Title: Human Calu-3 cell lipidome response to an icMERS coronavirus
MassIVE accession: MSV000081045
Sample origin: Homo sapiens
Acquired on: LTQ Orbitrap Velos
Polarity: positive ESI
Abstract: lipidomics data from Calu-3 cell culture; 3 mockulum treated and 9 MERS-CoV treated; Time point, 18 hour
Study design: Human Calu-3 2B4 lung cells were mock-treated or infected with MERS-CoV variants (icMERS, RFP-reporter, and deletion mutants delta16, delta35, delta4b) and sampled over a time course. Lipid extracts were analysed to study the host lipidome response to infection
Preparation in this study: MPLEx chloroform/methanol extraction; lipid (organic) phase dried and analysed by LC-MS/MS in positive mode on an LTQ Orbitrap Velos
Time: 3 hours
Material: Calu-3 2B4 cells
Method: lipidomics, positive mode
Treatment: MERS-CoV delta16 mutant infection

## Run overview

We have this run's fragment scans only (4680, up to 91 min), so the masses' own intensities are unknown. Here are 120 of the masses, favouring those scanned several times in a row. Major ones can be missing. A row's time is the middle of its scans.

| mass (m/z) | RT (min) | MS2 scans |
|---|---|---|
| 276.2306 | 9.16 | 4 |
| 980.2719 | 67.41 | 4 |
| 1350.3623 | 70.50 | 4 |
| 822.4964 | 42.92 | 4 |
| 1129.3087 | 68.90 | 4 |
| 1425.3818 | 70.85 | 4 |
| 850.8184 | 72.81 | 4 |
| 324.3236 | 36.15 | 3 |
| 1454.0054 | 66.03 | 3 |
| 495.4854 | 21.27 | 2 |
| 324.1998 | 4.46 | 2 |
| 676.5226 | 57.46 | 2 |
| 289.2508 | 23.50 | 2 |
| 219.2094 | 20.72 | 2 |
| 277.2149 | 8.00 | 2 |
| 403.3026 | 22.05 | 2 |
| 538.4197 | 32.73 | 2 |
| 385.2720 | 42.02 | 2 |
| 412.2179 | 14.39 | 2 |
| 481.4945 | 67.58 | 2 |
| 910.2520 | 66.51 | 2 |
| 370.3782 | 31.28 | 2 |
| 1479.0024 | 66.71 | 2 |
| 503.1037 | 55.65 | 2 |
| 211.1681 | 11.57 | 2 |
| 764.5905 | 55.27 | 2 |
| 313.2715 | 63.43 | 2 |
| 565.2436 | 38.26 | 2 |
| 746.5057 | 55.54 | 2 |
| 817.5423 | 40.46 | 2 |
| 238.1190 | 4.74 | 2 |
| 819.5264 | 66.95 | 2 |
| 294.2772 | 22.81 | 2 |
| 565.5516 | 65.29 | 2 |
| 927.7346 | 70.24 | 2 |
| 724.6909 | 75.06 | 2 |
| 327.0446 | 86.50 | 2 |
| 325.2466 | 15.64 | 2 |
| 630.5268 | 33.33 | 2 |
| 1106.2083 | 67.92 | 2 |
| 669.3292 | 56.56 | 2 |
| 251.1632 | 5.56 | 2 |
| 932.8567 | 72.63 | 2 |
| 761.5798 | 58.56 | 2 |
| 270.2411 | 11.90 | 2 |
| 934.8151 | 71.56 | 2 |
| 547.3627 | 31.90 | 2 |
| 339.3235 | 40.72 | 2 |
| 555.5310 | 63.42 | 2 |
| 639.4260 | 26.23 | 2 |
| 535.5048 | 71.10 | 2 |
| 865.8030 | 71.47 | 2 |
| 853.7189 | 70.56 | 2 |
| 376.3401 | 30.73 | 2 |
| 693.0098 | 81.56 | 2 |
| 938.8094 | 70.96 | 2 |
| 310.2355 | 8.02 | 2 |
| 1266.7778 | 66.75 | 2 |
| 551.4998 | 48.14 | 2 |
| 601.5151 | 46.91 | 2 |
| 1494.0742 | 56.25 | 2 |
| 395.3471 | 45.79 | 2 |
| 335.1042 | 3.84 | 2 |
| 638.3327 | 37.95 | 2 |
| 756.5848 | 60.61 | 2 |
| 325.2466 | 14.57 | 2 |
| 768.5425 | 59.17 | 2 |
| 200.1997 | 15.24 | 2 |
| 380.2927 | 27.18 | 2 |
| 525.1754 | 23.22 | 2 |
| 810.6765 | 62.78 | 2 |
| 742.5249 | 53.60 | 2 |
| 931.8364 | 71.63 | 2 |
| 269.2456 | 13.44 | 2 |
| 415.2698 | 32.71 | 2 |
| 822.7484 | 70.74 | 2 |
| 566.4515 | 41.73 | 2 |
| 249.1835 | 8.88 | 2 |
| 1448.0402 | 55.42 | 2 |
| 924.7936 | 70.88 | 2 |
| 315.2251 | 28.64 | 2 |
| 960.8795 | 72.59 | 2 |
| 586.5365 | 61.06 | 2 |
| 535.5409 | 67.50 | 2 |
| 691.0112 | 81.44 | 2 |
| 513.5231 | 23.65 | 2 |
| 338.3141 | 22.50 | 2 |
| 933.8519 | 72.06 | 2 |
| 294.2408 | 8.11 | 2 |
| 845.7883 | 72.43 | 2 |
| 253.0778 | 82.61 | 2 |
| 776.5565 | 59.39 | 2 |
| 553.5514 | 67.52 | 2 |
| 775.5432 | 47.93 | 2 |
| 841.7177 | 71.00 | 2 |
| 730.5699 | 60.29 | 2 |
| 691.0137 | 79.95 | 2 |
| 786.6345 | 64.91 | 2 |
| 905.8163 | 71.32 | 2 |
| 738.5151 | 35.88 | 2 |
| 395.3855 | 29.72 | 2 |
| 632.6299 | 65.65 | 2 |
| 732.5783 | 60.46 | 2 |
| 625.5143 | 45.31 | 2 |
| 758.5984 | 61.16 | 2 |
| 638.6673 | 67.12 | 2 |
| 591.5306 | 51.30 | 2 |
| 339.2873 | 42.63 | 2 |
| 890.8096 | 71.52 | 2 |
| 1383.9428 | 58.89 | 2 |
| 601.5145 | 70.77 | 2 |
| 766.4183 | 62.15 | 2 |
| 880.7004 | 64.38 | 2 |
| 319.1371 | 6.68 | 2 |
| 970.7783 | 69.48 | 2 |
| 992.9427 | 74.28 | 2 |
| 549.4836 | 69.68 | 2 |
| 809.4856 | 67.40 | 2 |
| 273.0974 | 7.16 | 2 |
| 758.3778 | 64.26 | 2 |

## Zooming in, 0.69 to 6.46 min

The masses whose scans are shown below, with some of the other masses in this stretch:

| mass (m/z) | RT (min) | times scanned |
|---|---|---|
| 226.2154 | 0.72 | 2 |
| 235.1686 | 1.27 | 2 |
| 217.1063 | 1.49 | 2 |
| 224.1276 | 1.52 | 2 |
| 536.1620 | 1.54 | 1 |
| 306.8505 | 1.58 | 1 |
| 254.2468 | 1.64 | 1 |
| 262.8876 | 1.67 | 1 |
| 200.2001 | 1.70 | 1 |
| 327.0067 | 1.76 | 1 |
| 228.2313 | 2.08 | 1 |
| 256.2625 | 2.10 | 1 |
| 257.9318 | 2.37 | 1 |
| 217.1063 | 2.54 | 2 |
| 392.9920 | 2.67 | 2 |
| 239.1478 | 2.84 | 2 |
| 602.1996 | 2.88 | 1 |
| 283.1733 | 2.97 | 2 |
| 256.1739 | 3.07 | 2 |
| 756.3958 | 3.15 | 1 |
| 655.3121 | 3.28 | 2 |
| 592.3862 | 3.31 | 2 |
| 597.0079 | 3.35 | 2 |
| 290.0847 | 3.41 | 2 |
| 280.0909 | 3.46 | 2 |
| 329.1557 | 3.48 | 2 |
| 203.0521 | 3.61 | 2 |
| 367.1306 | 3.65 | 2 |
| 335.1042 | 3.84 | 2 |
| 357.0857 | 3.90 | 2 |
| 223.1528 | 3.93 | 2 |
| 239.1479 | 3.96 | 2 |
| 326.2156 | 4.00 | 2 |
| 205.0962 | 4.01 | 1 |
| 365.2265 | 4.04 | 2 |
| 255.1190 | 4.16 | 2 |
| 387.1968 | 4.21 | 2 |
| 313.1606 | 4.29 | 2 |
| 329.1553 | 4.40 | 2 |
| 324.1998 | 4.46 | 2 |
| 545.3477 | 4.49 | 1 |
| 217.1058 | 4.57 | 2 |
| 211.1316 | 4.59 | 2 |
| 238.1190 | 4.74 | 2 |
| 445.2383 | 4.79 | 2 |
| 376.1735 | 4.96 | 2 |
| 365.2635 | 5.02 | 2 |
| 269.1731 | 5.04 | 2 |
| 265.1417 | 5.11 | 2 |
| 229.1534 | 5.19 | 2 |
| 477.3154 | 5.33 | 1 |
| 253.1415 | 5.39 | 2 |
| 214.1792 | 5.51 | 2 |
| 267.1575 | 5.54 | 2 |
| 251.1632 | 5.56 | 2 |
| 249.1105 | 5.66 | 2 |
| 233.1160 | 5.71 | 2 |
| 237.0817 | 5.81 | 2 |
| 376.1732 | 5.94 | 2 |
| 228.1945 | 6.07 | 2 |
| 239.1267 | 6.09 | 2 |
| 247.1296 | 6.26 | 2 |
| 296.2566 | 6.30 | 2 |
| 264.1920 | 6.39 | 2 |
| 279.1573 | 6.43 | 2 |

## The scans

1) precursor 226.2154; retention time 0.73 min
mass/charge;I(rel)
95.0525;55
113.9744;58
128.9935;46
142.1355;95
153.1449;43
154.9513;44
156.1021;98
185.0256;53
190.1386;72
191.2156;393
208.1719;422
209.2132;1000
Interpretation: Tentative composition C14H28NO+. Confidence 0.65.

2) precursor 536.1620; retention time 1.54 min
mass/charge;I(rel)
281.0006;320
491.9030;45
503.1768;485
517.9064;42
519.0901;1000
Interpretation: Reads as siloxane background ion. A better scan would help confirm this. Confidence 0.93.

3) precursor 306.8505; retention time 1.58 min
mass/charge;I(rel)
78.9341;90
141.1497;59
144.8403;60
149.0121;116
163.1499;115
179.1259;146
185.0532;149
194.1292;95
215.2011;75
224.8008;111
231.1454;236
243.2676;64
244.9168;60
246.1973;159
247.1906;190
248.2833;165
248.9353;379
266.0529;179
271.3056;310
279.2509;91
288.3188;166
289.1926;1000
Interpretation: Reads as inorganic or metal-containing ion. A better scan would help confirm this. Confidence 0.78.

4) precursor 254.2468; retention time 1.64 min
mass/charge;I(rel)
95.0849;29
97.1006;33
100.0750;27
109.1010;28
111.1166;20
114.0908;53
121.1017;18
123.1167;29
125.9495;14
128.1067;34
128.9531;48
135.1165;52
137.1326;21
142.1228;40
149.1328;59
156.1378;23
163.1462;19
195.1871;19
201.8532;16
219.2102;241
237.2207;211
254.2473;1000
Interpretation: Ion C16H32NO+, likely [M+H]+ of C16H31NO; structure open. Confidence 0.88. Likely class: Fatty Acyls.
Peaks:
  m/z 254.2473 C16H32NO+ (precursor)
  m/z 237.2207 C16H29O+ (loss of NH3)
  m/z 219.2102 C16H27+ (loss of H2O + NH3)
  m/z 156.1378 C9H18NO+ (loss of C7H14)
  m/z 142.1228 C8H16NO+
  m/z 137.1326 C10H17+
  m/z 135.1165 C10H15+
  m/z 128.1067 C7H14NO+
  m/z 123.1167 C9H15+
  m/z 121.1017 C9H13+
  m/z 114.0908 C6H12NO+
  m/z 111.1166 C8H15+
  m/z 109.1010 C8H13+
  m/z 100.0750 C5H10NO+
  m/z 97.1006 C7H13+
  m/z 95.0849 C7H11+

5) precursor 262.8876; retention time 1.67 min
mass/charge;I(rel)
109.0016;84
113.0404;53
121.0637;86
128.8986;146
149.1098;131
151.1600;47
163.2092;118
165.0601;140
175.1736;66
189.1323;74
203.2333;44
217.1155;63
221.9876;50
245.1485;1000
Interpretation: Reads as inorganic or metal-containing ion. A better scan would help confirm this. Confidence 0.72.

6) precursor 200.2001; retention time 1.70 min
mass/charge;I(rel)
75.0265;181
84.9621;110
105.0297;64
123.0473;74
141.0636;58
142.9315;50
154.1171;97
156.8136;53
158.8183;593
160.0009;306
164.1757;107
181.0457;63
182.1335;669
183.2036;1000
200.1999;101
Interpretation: Tentative composition C12H26NO+. A better scan would help confirm this. Much of the strong signal is not assigned to this ion.

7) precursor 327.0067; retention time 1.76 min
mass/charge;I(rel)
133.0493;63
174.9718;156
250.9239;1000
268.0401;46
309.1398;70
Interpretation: Tentative composition C9H19Cl3O4P+. A better scan would help confirm this. Much of the strong signal is not assigned to this ion.

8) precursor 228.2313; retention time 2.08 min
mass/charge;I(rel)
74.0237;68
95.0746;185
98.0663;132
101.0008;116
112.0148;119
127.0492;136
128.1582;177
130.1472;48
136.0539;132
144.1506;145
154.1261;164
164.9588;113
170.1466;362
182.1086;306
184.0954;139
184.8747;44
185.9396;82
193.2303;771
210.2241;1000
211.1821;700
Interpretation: Formula: undetermined. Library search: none.

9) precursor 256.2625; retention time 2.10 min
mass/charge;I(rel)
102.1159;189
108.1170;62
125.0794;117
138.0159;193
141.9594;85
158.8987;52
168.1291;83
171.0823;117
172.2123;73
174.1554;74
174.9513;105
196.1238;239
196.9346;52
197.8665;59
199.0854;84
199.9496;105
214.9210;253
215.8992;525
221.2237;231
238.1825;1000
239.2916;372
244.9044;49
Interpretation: Tentative composition C16H34NO+. A better scan would help confirm this. Much of the strong signal is not assigned to this ion.

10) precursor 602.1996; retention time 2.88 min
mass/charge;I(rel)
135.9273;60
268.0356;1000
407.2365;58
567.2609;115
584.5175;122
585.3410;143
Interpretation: Tentative formulas, best first: C33H32NO10+, score 0.20. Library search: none.

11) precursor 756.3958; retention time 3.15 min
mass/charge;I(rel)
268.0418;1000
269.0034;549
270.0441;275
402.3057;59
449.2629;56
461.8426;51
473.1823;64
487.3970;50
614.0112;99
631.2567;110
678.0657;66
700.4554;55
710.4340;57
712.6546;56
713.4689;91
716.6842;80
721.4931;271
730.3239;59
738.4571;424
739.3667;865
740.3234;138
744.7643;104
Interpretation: Formula: undetermined. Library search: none.

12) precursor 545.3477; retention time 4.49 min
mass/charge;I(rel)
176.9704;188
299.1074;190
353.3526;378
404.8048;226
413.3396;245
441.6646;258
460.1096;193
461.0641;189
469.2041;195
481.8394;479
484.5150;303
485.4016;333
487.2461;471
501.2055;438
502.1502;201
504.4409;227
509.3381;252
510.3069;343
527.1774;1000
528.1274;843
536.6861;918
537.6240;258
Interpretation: Tentative composition C31H50N2O4P+. This ion alone may not settle the call. Much of the strong signal is not assigned to this ion.

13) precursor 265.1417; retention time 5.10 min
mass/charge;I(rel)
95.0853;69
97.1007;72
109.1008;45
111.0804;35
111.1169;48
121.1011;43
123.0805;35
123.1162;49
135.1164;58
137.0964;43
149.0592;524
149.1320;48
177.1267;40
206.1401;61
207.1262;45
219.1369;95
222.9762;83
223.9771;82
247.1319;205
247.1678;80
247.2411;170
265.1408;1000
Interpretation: Losses from the precursor: H2O to 247.1319, CH2O2 to 219.1369. Small ions: 149.1320 C11H17+, 137.0964 C9H13O+, 135.1164 C10H15+, 123.1162 C9H15+, 123.0805 C8H11O+, 121.1011 C9H13+, 111.1169 C8H15+, 111.0804 C7H11O+, 109.1008 C8H13+, 97.1007 C7H13+, 95.0853 C7H11+. Formula: undetermined. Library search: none.

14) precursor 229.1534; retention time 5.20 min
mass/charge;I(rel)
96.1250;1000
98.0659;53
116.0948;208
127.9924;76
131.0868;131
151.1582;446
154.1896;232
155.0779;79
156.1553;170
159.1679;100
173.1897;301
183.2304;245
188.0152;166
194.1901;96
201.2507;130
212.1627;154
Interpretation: Tentative composition C11H21N2O3+. A better scan would help confirm this. Much of the strong signal is not assigned to this ion.

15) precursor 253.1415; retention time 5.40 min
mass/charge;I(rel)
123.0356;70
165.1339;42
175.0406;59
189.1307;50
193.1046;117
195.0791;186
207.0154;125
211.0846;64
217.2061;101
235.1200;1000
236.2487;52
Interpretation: Composition C14H21O4+; not identified further. A better scan would help confirm this. Much of the strong signal is not assigned to this ion.

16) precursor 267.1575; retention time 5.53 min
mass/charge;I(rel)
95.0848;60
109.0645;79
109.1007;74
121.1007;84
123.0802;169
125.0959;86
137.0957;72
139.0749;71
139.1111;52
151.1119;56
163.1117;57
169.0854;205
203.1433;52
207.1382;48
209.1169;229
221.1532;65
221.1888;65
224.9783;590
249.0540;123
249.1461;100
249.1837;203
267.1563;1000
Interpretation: Losses from the precursor: CH2O2 to 221.1532, C6H10O4 to 121.1007. Small ions: 163.1117 C11H15O+, 151.1119 C10H15O+, 137.0957 C9H13O+, 125.0959 C8H13O+, 123.0802 C8H11O+, 121.1007 C9H13+, 109.1007 C8H13+, 109.0645 C7H9O+, 95.0848 C7H11+. Formula: undetermined. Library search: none.

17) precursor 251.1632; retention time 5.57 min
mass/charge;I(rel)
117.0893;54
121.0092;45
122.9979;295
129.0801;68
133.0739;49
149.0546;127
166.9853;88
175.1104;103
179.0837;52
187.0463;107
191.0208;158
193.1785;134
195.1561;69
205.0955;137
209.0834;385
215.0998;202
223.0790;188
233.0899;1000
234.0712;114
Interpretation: Composition C15H23O3+; not identified further. A better scan would help confirm this. Much of the strong signal is not assigned to this ion.

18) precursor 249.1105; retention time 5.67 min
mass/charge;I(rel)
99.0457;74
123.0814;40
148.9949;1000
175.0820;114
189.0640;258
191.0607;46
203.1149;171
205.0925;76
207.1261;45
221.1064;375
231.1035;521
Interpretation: Composition C14H17O4+; not identified further. A better scan would help confirm this. Much of the strong signal is not assigned to this ion.

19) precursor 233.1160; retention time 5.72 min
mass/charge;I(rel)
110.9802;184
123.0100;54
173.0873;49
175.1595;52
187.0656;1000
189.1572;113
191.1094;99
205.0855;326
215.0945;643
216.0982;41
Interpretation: Composition C14H17O3+; not identified further. A better scan would help confirm this. Much of the strong signal is not assigned to this ion.

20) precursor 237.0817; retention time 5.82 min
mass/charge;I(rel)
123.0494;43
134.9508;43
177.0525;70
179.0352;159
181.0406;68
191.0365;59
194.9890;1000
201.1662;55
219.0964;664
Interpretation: Reads as inorganic or metal-containing ion. A better scan would help confirm this. Confidence 0.91.

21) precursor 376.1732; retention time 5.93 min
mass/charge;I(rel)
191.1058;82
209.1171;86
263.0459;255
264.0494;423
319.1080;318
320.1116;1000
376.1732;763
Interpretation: Tentative composition C20H26NO6+. A better scan would help confirm this. Confidence 0.69.
Peaks:
  m/z 376.1732 C20H26NO6+ (precursor)
  m/z 320.1116 C16H18NO6+ (loss of C4H8)
  m/z 264.0494 C12H10NO6+
  m/z 209.1171 C12H17O3+
  m/z 191.1058 C12H15O2+

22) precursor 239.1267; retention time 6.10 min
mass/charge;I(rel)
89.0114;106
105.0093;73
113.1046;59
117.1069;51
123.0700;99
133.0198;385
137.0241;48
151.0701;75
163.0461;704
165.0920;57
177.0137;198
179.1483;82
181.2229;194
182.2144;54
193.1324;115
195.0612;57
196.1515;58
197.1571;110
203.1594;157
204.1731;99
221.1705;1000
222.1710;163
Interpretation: Composition C13H19O4+; not identified further. A better scan would help confirm this. Much of the strong signal is not assigned to this ion.

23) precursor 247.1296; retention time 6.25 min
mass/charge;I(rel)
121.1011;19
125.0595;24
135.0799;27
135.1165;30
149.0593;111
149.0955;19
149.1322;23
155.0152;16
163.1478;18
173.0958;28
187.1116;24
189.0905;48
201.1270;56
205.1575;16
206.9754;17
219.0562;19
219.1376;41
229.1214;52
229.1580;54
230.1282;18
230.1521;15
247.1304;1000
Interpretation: Small ions: 163.1478 C12H19+, 149.1322 C11H17+, 149.0955 C10H13O+, 135.1165 C10H15+, 125.0595 C7H9O2+, 121.1011 C9H13+. Formula: undetermined. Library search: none.

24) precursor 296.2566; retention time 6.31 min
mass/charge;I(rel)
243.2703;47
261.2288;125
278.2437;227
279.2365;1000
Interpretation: Composition C18H34NO2+; not identified further. A better scan would help confirm this. Much of the strong signal is not assigned to this ion.

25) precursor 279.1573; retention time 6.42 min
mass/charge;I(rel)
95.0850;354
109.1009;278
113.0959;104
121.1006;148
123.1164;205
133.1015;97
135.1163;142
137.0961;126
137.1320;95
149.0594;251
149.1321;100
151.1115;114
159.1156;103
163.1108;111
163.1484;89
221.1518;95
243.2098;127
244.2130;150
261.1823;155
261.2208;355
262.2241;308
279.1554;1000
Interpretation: Composition C16H23O4+; not identified further. Confidence 0.97.
Peaks:
  m/z 279.1554 C16H23O4+ (precursor)
  m/z 163.1484 C12H19+
  m/z 163.1108 C11H15O+
  m/z 159.1156 C12H15+
  m/z 151.1115 C10H15O+
  m/z 149.1321 C11H17+
  m/z 149.0594 C9H9O2+
  m/z 137.1320 C10H17+
  m/z 137.0961 C9H13O+
  m/z 135.1163 C10H15+
  m/z 133.1015 C10H13+
  m/z 123.1164 C9H15+
  m/z 121.1006 C9H13+
  m/z 113.0959 C7H13O+
  m/z 109.1009 C8H13+
  m/z 95.0850 C7H11+

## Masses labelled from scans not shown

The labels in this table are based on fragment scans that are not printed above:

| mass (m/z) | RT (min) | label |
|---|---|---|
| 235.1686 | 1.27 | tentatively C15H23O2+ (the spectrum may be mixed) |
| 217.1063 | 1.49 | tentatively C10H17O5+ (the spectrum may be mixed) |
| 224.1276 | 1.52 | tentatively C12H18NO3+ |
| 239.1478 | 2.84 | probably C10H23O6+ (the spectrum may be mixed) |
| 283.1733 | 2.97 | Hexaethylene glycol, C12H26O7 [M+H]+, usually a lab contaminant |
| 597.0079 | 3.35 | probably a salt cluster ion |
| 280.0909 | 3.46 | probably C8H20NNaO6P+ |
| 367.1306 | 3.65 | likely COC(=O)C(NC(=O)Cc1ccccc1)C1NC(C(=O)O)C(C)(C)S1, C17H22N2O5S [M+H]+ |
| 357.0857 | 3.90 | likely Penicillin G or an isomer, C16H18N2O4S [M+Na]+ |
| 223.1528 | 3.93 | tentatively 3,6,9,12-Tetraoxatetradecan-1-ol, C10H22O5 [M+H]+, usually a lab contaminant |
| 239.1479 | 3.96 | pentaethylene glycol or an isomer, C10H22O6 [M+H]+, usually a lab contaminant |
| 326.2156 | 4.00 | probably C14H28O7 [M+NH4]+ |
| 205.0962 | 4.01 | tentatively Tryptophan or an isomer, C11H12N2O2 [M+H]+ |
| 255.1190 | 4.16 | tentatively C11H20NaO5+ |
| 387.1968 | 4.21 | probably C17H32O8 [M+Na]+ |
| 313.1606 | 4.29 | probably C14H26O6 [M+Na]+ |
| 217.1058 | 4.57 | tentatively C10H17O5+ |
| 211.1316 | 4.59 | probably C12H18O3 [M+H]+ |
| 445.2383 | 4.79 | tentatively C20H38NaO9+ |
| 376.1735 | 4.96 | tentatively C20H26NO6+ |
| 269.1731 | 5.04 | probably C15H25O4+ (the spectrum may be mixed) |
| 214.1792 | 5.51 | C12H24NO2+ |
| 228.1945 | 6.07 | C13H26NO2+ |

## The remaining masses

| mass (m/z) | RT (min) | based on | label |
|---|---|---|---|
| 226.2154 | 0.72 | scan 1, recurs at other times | tentatively C14H28NO+ (perhaps background, or a peak's tail) |
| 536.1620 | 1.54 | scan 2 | probably a siloxane background ion |
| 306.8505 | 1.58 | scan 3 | probably an inorganic or metal-containing ion |
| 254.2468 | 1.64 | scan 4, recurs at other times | probably C16H31NO [M+H]+ (perhaps background, or a peak's tail) |
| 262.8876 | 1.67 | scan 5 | probably an inorganic or metal-containing ion |
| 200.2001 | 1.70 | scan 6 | tentatively C12H26NO+ (the spectrum may be mixed) |
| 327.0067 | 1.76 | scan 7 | tentatively C9H19Cl3O4P+ (the spectrum may be mixed) |
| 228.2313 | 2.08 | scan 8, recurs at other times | no label (perhaps background, or a peak's tail) |
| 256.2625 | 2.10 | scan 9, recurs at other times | tentatively C16H34NO+ (the spectrum may be mixed) (perhaps background, or a peak's tail) |
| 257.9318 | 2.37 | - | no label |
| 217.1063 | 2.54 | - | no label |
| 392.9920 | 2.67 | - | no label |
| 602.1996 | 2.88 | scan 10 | no label |
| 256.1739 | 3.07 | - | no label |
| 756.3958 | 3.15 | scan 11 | no label |
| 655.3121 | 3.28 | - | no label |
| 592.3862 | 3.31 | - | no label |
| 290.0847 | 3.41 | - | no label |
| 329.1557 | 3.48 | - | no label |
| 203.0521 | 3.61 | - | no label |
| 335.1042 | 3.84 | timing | probably [M+H]+ of the molecule that gives 357.0857 (likely Penicillin G or an isomer) |
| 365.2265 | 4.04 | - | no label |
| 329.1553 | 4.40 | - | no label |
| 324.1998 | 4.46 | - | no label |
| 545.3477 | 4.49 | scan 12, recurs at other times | tentatively C31H50N2O4P+ (the spectrum may be mixed) (perhaps background, or a peak's tail) |
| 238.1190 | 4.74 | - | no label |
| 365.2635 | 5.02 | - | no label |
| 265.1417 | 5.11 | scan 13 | no label |
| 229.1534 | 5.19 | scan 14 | tentatively C11H21N2O3+ (the spectrum may be mixed) |
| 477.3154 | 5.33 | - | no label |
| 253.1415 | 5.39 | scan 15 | probably C14H21O4+ (the spectrum may be mixed) |
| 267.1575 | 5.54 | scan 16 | no label |
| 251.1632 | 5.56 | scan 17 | probably C15H23O3+ (the spectrum may be mixed) |
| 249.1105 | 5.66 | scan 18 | probably C14H17O4+ (the spectrum may be mixed) |
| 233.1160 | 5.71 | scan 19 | probably C14H17O3+ (the spectrum may be mixed) |
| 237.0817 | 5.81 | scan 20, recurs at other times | probably an inorganic or metal-containing ion (perhaps background, or a peak's tail) |
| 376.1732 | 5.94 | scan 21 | tentatively C20H26NO6+ |
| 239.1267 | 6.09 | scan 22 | probably C13H19O4+ (the spectrum may be mixed) |
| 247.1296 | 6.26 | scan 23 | no label |
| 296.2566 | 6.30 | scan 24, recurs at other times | probably C18H34NO2+ (the spectrum may be mixed) (perhaps background, or a peak's tail) |
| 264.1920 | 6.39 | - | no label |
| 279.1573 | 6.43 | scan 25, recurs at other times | C16H23O4+ (perhaps background, or a peak's tail) |

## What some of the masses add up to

- At 3.90 min, 2 masses probably come from one molecule, likely Penicillin G or an isomer (C16H18N2O4S): 357.0857 [M+Na]+ and 335.1042 [M+H]+.